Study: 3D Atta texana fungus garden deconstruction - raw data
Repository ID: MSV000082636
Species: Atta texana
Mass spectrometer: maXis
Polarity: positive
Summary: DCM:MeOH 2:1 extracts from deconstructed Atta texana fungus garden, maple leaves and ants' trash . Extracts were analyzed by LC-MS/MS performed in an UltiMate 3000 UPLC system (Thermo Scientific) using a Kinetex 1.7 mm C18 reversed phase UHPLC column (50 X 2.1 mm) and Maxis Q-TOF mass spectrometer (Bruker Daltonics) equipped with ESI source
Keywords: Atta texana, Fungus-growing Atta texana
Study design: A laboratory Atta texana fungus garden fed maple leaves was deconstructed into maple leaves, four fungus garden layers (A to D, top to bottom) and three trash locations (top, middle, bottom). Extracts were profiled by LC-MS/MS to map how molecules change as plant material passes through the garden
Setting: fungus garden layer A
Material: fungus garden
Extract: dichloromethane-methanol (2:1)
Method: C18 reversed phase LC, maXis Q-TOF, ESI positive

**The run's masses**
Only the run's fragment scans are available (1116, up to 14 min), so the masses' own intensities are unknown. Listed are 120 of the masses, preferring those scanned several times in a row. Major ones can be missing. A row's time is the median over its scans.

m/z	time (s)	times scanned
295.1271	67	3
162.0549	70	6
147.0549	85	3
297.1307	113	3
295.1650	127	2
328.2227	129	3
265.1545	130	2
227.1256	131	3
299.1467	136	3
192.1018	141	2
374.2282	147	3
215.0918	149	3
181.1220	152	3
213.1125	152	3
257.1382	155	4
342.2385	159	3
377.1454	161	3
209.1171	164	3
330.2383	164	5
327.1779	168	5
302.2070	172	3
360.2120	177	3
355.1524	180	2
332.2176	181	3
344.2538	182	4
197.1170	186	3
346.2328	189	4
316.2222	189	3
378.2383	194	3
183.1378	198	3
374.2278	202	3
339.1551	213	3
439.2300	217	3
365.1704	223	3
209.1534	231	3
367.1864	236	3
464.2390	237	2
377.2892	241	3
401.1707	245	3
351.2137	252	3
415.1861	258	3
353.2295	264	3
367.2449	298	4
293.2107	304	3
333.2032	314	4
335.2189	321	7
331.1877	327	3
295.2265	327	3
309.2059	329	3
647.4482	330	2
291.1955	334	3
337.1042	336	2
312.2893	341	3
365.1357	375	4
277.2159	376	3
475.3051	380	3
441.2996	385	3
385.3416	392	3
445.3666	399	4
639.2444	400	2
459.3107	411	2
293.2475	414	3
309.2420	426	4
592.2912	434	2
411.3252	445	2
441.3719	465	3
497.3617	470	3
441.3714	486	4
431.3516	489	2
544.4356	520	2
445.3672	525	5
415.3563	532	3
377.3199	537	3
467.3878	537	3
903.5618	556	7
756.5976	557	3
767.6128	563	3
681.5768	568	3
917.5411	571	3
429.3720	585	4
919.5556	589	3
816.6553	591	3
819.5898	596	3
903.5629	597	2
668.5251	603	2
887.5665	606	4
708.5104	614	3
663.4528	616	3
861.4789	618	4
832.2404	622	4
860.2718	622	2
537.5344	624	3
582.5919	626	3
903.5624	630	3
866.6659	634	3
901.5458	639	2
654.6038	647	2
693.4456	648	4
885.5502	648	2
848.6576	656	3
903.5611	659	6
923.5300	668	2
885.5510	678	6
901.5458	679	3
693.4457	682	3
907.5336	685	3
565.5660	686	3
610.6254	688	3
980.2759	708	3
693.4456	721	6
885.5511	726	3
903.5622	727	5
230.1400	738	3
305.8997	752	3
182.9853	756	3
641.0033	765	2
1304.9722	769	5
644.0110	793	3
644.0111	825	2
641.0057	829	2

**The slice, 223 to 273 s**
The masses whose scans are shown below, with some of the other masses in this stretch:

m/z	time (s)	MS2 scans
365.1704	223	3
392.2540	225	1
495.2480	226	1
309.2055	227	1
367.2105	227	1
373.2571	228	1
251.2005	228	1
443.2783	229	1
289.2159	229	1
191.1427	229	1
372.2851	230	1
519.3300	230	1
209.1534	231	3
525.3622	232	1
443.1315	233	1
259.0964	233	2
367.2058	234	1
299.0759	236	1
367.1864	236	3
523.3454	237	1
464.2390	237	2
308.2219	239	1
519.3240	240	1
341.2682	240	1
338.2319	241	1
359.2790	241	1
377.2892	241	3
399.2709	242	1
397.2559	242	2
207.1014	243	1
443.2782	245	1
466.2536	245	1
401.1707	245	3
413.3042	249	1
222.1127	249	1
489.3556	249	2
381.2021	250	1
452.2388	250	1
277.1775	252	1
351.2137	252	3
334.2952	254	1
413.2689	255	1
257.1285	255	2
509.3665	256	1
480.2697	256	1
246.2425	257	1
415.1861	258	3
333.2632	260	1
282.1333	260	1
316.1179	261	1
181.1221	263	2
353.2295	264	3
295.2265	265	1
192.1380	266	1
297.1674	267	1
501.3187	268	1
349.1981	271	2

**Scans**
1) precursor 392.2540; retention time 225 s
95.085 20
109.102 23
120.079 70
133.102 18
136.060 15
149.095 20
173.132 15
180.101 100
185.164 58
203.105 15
Ion C21H34N3O4+, likely [M+H]+ of C21H33N3O4; structure open.
Assigned peaks: 95.085 = C7H11+; 136.060 = C4H10NO4+; 149.095 = C8H11N3+•; 173.132 = C13H17+; 180.101 = C10H14NO2+; 185.164 = C10H21N2O+; 203.105 = C11H13N3O+•

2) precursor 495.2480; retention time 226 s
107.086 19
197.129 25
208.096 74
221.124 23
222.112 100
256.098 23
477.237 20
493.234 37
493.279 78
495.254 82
Mass differences fit H2O to 477.237. By mass alone: 107.086 C8H11+.

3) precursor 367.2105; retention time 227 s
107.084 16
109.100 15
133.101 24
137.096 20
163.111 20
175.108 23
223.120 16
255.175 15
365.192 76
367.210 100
Ion formula probably C20H31O6+.

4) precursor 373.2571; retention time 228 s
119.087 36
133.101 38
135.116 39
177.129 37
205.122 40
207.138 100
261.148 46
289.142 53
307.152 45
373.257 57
By mass alone: 135.116 C10H15+.

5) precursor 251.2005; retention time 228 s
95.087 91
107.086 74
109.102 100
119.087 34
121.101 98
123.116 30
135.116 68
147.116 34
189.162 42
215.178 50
Ion C16H27O2+, likely [M+H]+ of C16H26O2; structure open.

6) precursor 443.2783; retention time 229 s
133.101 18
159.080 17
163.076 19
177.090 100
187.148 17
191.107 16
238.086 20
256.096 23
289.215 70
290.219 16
Ion formula probably C27H39O5+.
Assigned peaks: 159.080 = C11H11O+; 163.076 = C10H11O2+; 177.090 = C11H13O2+; 187.148 = C14H19+; 191.107 = C12H15O2+; 289.215 = C19H29O2+

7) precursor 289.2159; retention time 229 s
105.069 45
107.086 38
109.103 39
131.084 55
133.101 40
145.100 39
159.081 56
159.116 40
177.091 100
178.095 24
Ion formula C19H29O2+; adduct and structure open.

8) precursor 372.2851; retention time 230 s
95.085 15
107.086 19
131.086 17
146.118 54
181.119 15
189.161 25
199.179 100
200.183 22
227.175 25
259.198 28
Ion formula probably C19H38N3O4+.
Assigned peaks: 95.085 = C7H11+; 107.086 = C8H11+; 131.086 = C10H11+; 146.118 = C7H16NO2+; 199.179 = C11H23N2O+; 227.175 = C12H23N2O2+

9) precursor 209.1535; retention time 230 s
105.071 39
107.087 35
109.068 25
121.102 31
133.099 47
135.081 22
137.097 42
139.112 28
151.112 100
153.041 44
Ion C13H21O2+, likely [M+H]+ of C13H20O2; structure open.

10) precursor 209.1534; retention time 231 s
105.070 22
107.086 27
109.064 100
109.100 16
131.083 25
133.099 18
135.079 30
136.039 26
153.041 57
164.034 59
Ion formula C13H21O2+; adduct and structure open.
Assigned peaks: 105.070 = C8H9+; 107.086 = C8H11+; 109.064 = C7H9O+; 109.100 = C8H13+; 135.079 = C9H11O+ loss of C4H10O

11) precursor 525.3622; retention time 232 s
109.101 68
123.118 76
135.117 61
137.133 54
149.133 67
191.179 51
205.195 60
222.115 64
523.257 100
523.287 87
By mass alone: 149.133 C11H17+, 137.133 C10H17+, 135.117 C10H15+, 109.101 C8H13+.

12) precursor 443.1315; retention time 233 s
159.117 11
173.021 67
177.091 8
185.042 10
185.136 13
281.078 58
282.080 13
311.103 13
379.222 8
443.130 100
Ion formula probably C21H24NaO9+.
Assigned peaks: 159.117 = C12H15+; 173.021 = C8H6NaO3+; 177.091 = C11H13O2+; 185.042 = C6H10NaO5+; 281.078 = C15H14NaO4+; 443.130 = precursor

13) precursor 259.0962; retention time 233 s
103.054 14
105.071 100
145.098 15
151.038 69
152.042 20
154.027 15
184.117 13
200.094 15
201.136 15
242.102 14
Ion formula probably C15H15O4+.

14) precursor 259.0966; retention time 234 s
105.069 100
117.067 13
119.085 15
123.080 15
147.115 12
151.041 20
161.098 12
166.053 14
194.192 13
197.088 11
Ion formula C15H15O4+; adduct and structure open.
Assigned peaks: 105.069 = C8H9+; 119.085 = C9H11+; 123.080 = C8H11O+

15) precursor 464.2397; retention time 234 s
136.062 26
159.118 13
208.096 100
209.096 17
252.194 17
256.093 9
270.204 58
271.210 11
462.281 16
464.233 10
Unassigned.

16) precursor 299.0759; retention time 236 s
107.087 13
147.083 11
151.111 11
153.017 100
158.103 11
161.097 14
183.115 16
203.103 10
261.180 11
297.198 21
Ion formula probably C13H15O8+. Another ion of the same compound would help confirm this.

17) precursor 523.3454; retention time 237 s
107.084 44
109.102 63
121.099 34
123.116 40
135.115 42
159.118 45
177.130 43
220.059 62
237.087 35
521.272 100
No annotation.

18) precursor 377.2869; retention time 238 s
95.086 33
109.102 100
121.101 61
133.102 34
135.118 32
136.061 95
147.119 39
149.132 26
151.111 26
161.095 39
By mass alone: 149.132 C11H17+, 135.118 C10H15+, 95.086 C7H11+.

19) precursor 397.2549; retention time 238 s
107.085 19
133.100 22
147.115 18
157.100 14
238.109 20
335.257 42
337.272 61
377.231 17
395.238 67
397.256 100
By mass alone: 157.100 C12H13+, 107.085 C8H11+.

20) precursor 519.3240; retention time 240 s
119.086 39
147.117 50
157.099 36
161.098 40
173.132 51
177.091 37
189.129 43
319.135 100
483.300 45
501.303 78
By mass alone: 173.132 C13H17+, 147.117 C11H15+, 119.086 C9H11+.

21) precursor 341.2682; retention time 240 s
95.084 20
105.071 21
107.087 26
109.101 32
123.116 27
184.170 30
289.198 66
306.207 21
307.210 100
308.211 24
Ion C20H37O4+, likely [M+H]+ of C20H36O4; structure open. Much of the strong signal is not assigned to this ion.

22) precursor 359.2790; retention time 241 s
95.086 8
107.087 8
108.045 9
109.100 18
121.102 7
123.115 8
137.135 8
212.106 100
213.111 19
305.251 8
Ion formula probably C20H39O5+. Much of the strong signal is not assigned to this ion.

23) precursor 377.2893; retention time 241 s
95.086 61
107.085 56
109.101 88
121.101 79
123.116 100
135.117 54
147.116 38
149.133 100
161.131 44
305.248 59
Ion formula probably C20H41O6+. Another ion of the same compound would help confirm this.
Assigned peaks: 95.086 = C7H11+; 107.085 = C8H11+; 109.101 = C8H13+; 123.116 = C9H15+; 135.117 = C10H15+; 147.116 = C11H15+; 149.133 = C11H17+; 305.248 = C20H33O2+

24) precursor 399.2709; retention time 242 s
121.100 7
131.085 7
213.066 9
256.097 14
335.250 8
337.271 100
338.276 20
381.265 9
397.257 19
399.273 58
Ion formula probably C20H40NaO6+. This scan alone may not settle the call.
Assigned peaks: 131.085 = C10H11+; 337.271 = C19H38NaO3+ loss of CH2O3; 399.273 = precursor

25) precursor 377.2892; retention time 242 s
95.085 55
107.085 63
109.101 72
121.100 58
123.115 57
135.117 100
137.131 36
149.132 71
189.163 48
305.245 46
Ion formula probably C20H41O6+. Another ion of the same compound would help confirm this.

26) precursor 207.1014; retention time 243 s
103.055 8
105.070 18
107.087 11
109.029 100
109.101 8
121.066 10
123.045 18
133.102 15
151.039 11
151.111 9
Ion formula probably C12H15O3+.

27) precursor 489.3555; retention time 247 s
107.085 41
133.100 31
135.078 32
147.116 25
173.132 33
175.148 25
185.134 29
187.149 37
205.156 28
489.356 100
Ion formula probably C30H49O5+.

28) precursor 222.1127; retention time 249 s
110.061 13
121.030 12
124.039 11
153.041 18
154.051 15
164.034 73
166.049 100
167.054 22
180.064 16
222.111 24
Ion formula probably C12H16NO3+.
Assigned peaks: 124.039 = C6H6NO2+ loss of C6H10O; 153.041 = C7H7NO3+•; 154.051 = C7H8NO3+ loss of C5H8; 164.034 = C8H6NO3+ loss of C4H10; 166.049 = C8H8NO3+ loss of C4H8; 222.111 = precursor

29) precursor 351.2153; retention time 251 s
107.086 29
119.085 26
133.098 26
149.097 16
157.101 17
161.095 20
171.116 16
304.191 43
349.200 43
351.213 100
By mass alone: 171.116 C13H15+, 157.101 C12H13+, 119.085 C9H11+, 107.086 C8H11+.

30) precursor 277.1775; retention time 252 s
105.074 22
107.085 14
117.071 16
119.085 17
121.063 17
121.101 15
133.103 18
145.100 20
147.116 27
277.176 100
Ion formula probably C15H26NaO3+.

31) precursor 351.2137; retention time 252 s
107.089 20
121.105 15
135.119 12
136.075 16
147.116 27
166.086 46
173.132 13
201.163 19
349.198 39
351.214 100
By mass alone: 173.132 C13H17+, 147.116 C11H15+.

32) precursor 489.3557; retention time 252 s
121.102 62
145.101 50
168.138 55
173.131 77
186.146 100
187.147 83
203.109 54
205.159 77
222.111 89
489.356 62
Ion formula probably C30H49O5+.

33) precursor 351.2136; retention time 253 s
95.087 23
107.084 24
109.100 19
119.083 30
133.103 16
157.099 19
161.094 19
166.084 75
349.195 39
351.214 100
Ion formula probably C18H32NaO5+. The call may need more than this one scan.
Assigned peaks: 109.100 = C8H13+; 161.094 = C9H14NaO+; 351.214 = precursor

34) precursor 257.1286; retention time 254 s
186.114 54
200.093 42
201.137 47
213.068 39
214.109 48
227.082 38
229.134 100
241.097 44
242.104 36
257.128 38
Ion formula probably C15H17N2O2+.
Assigned peaks: 186.114 = C12H14N2+•; 200.093 = C12H12N2O+•; 214.109 = C13H14N2O+•; 227.082 = C13H11N2O2+ loss of C2H6; 229.134 = C14H17N2O+ loss of CO; 241.097 = C14H13N2O2+ loss of CH4; 242.104 = C14H14N2O2+•; 257.128 = precursor

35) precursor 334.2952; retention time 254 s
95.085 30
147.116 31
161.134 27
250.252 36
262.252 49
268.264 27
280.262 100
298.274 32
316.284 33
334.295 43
Ion formula C18H40NO4+; adduct and structure open.

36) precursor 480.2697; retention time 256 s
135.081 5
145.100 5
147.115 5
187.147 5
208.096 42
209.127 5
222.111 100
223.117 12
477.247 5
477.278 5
Ranked ion formulas (unconfirmed): C20H44NNaO8P+ 0.09.

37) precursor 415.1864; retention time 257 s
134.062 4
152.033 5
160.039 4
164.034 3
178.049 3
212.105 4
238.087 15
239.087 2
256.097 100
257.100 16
Ion formula probably C22H27N2O6+.
Assigned peaks: 152.033 = C7H6NO3+; 238.087 = C15H12NO2+; 256.097 = C15H14NO3+

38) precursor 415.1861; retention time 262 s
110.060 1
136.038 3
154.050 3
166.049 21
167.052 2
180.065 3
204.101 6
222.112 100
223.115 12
Ion C22H27N2O6+, likely [M+H]+ of C22H26N2O6; structure open. Class: Carboxylic acids and derivatives.
Assigned peaks: 166.049 = C8H8NO3+; 204.101 = C12H14NO2+; 222.112 = C12H16NO3+

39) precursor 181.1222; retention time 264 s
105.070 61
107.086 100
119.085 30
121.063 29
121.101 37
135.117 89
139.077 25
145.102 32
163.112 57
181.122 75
[M+H]+ of C11H16O2, probably Dihydroactinidiolide, CC1(C)CCCC2(C)OC(=O)C=C12.
Assigned peaks: 105.070 = C8H9+ loss of C3H8O2; 107.086 = C8H11+ loss of C3H6O2; 119.085 = C9H11+ loss of C2H6O2; 135.117 = C10H15+ loss of CH2O2; 163.112 = C11H15O+ loss of H2O; 181.122 = precursor
Structure candidates for C11H16O2 [M+H]+, most likely first: 73% Dihydroactinidiolide, CC1(C)CCCC2(C)OC(=O)C=C12; 6% 3,6,6-trimethyl-4,5,7,7a-tetrahydro-1-benzofuran-2-one, CC1=C2CCC(C)(C)CC2OC1=O; 5% 3,4-dimethyl-1-oxaspiro[4.5]dec-3-en-2-one, CC1=C(C)C2(CCCCC2)OC1=O; 16% not listed

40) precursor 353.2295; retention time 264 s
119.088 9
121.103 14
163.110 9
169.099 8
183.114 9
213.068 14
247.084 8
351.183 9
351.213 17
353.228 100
Unassigned.

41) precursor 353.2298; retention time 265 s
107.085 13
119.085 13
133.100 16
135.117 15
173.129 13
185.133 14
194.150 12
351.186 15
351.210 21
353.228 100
Ion formula probably C18H34NaO5+. This scan alone may not settle the call.

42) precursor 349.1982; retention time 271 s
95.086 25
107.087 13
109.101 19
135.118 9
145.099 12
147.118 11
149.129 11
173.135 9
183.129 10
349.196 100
Ion formula probably C18H30NaO5+.

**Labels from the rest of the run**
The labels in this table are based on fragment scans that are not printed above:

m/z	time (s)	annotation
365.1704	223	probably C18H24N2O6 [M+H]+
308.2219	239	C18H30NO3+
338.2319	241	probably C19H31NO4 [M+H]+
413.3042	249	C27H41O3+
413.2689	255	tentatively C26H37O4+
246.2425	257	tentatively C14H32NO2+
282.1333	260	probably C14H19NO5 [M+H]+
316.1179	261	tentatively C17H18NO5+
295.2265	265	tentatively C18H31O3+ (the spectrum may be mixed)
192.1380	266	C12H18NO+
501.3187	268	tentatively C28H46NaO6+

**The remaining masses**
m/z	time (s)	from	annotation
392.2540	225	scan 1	probably C21H33N3O4 [M+H]+
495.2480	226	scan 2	unlabelled
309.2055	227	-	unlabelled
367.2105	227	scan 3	tentatively C20H31O6+
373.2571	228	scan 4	unlabelled
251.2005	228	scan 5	probably C16H26O2 [M+H]+
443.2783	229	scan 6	tentatively C27H39O5+
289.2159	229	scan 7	probably C19H29O2+
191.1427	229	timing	probably [M+H-H2O]+ of the molecule that gives 209.1534 (C13H20O2)
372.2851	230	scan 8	tentatively C19H38N3O4+
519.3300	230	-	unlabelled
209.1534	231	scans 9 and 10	probably C13H20O2 [M+H]+
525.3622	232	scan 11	unlabelled
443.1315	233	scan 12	tentatively C21H24NaO9+
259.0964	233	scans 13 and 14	tentatively C15H15O4+
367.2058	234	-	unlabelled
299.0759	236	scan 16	tentatively C13H15O8+
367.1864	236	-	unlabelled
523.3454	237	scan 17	unlabelled
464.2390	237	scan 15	unlabelled
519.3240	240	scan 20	unlabelled
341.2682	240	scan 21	probably C20H36O4 [M+H]+ (the spectrum may be mixed)
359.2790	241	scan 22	tentatively C20H39O5+ (the spectrum may be mixed)
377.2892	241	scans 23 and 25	tentatively C20H41O6+
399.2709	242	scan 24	tentatively C20H40NaO6+
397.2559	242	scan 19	unlabelled
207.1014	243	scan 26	tentatively C12H15O3+
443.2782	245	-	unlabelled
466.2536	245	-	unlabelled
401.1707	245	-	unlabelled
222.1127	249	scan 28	tentatively C12H16NO3+
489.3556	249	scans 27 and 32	tentatively C30H49O5+
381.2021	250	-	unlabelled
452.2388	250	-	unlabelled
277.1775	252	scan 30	tentatively C15H26NaO3+
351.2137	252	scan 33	tentatively C18H32NaO5+
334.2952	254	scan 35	probably C18H40NO4+
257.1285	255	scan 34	tentatively C15H17N2O2+
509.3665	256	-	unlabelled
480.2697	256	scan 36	unlabelled
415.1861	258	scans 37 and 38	probably C22H26N2O6 [M+H]+
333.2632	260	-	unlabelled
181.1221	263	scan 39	likely Dihydroactinidiolide, C11H16O2 [M+H]+
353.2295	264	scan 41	tentatively C18H34NaO5+
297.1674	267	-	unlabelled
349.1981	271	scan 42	tentatively C18H30NaO5+

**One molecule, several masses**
- At 231 s, 2 masses probably come from one molecule, C13H20O2: 209.1534 [M+H]+ and 191.1427 [M+H-H2O]+.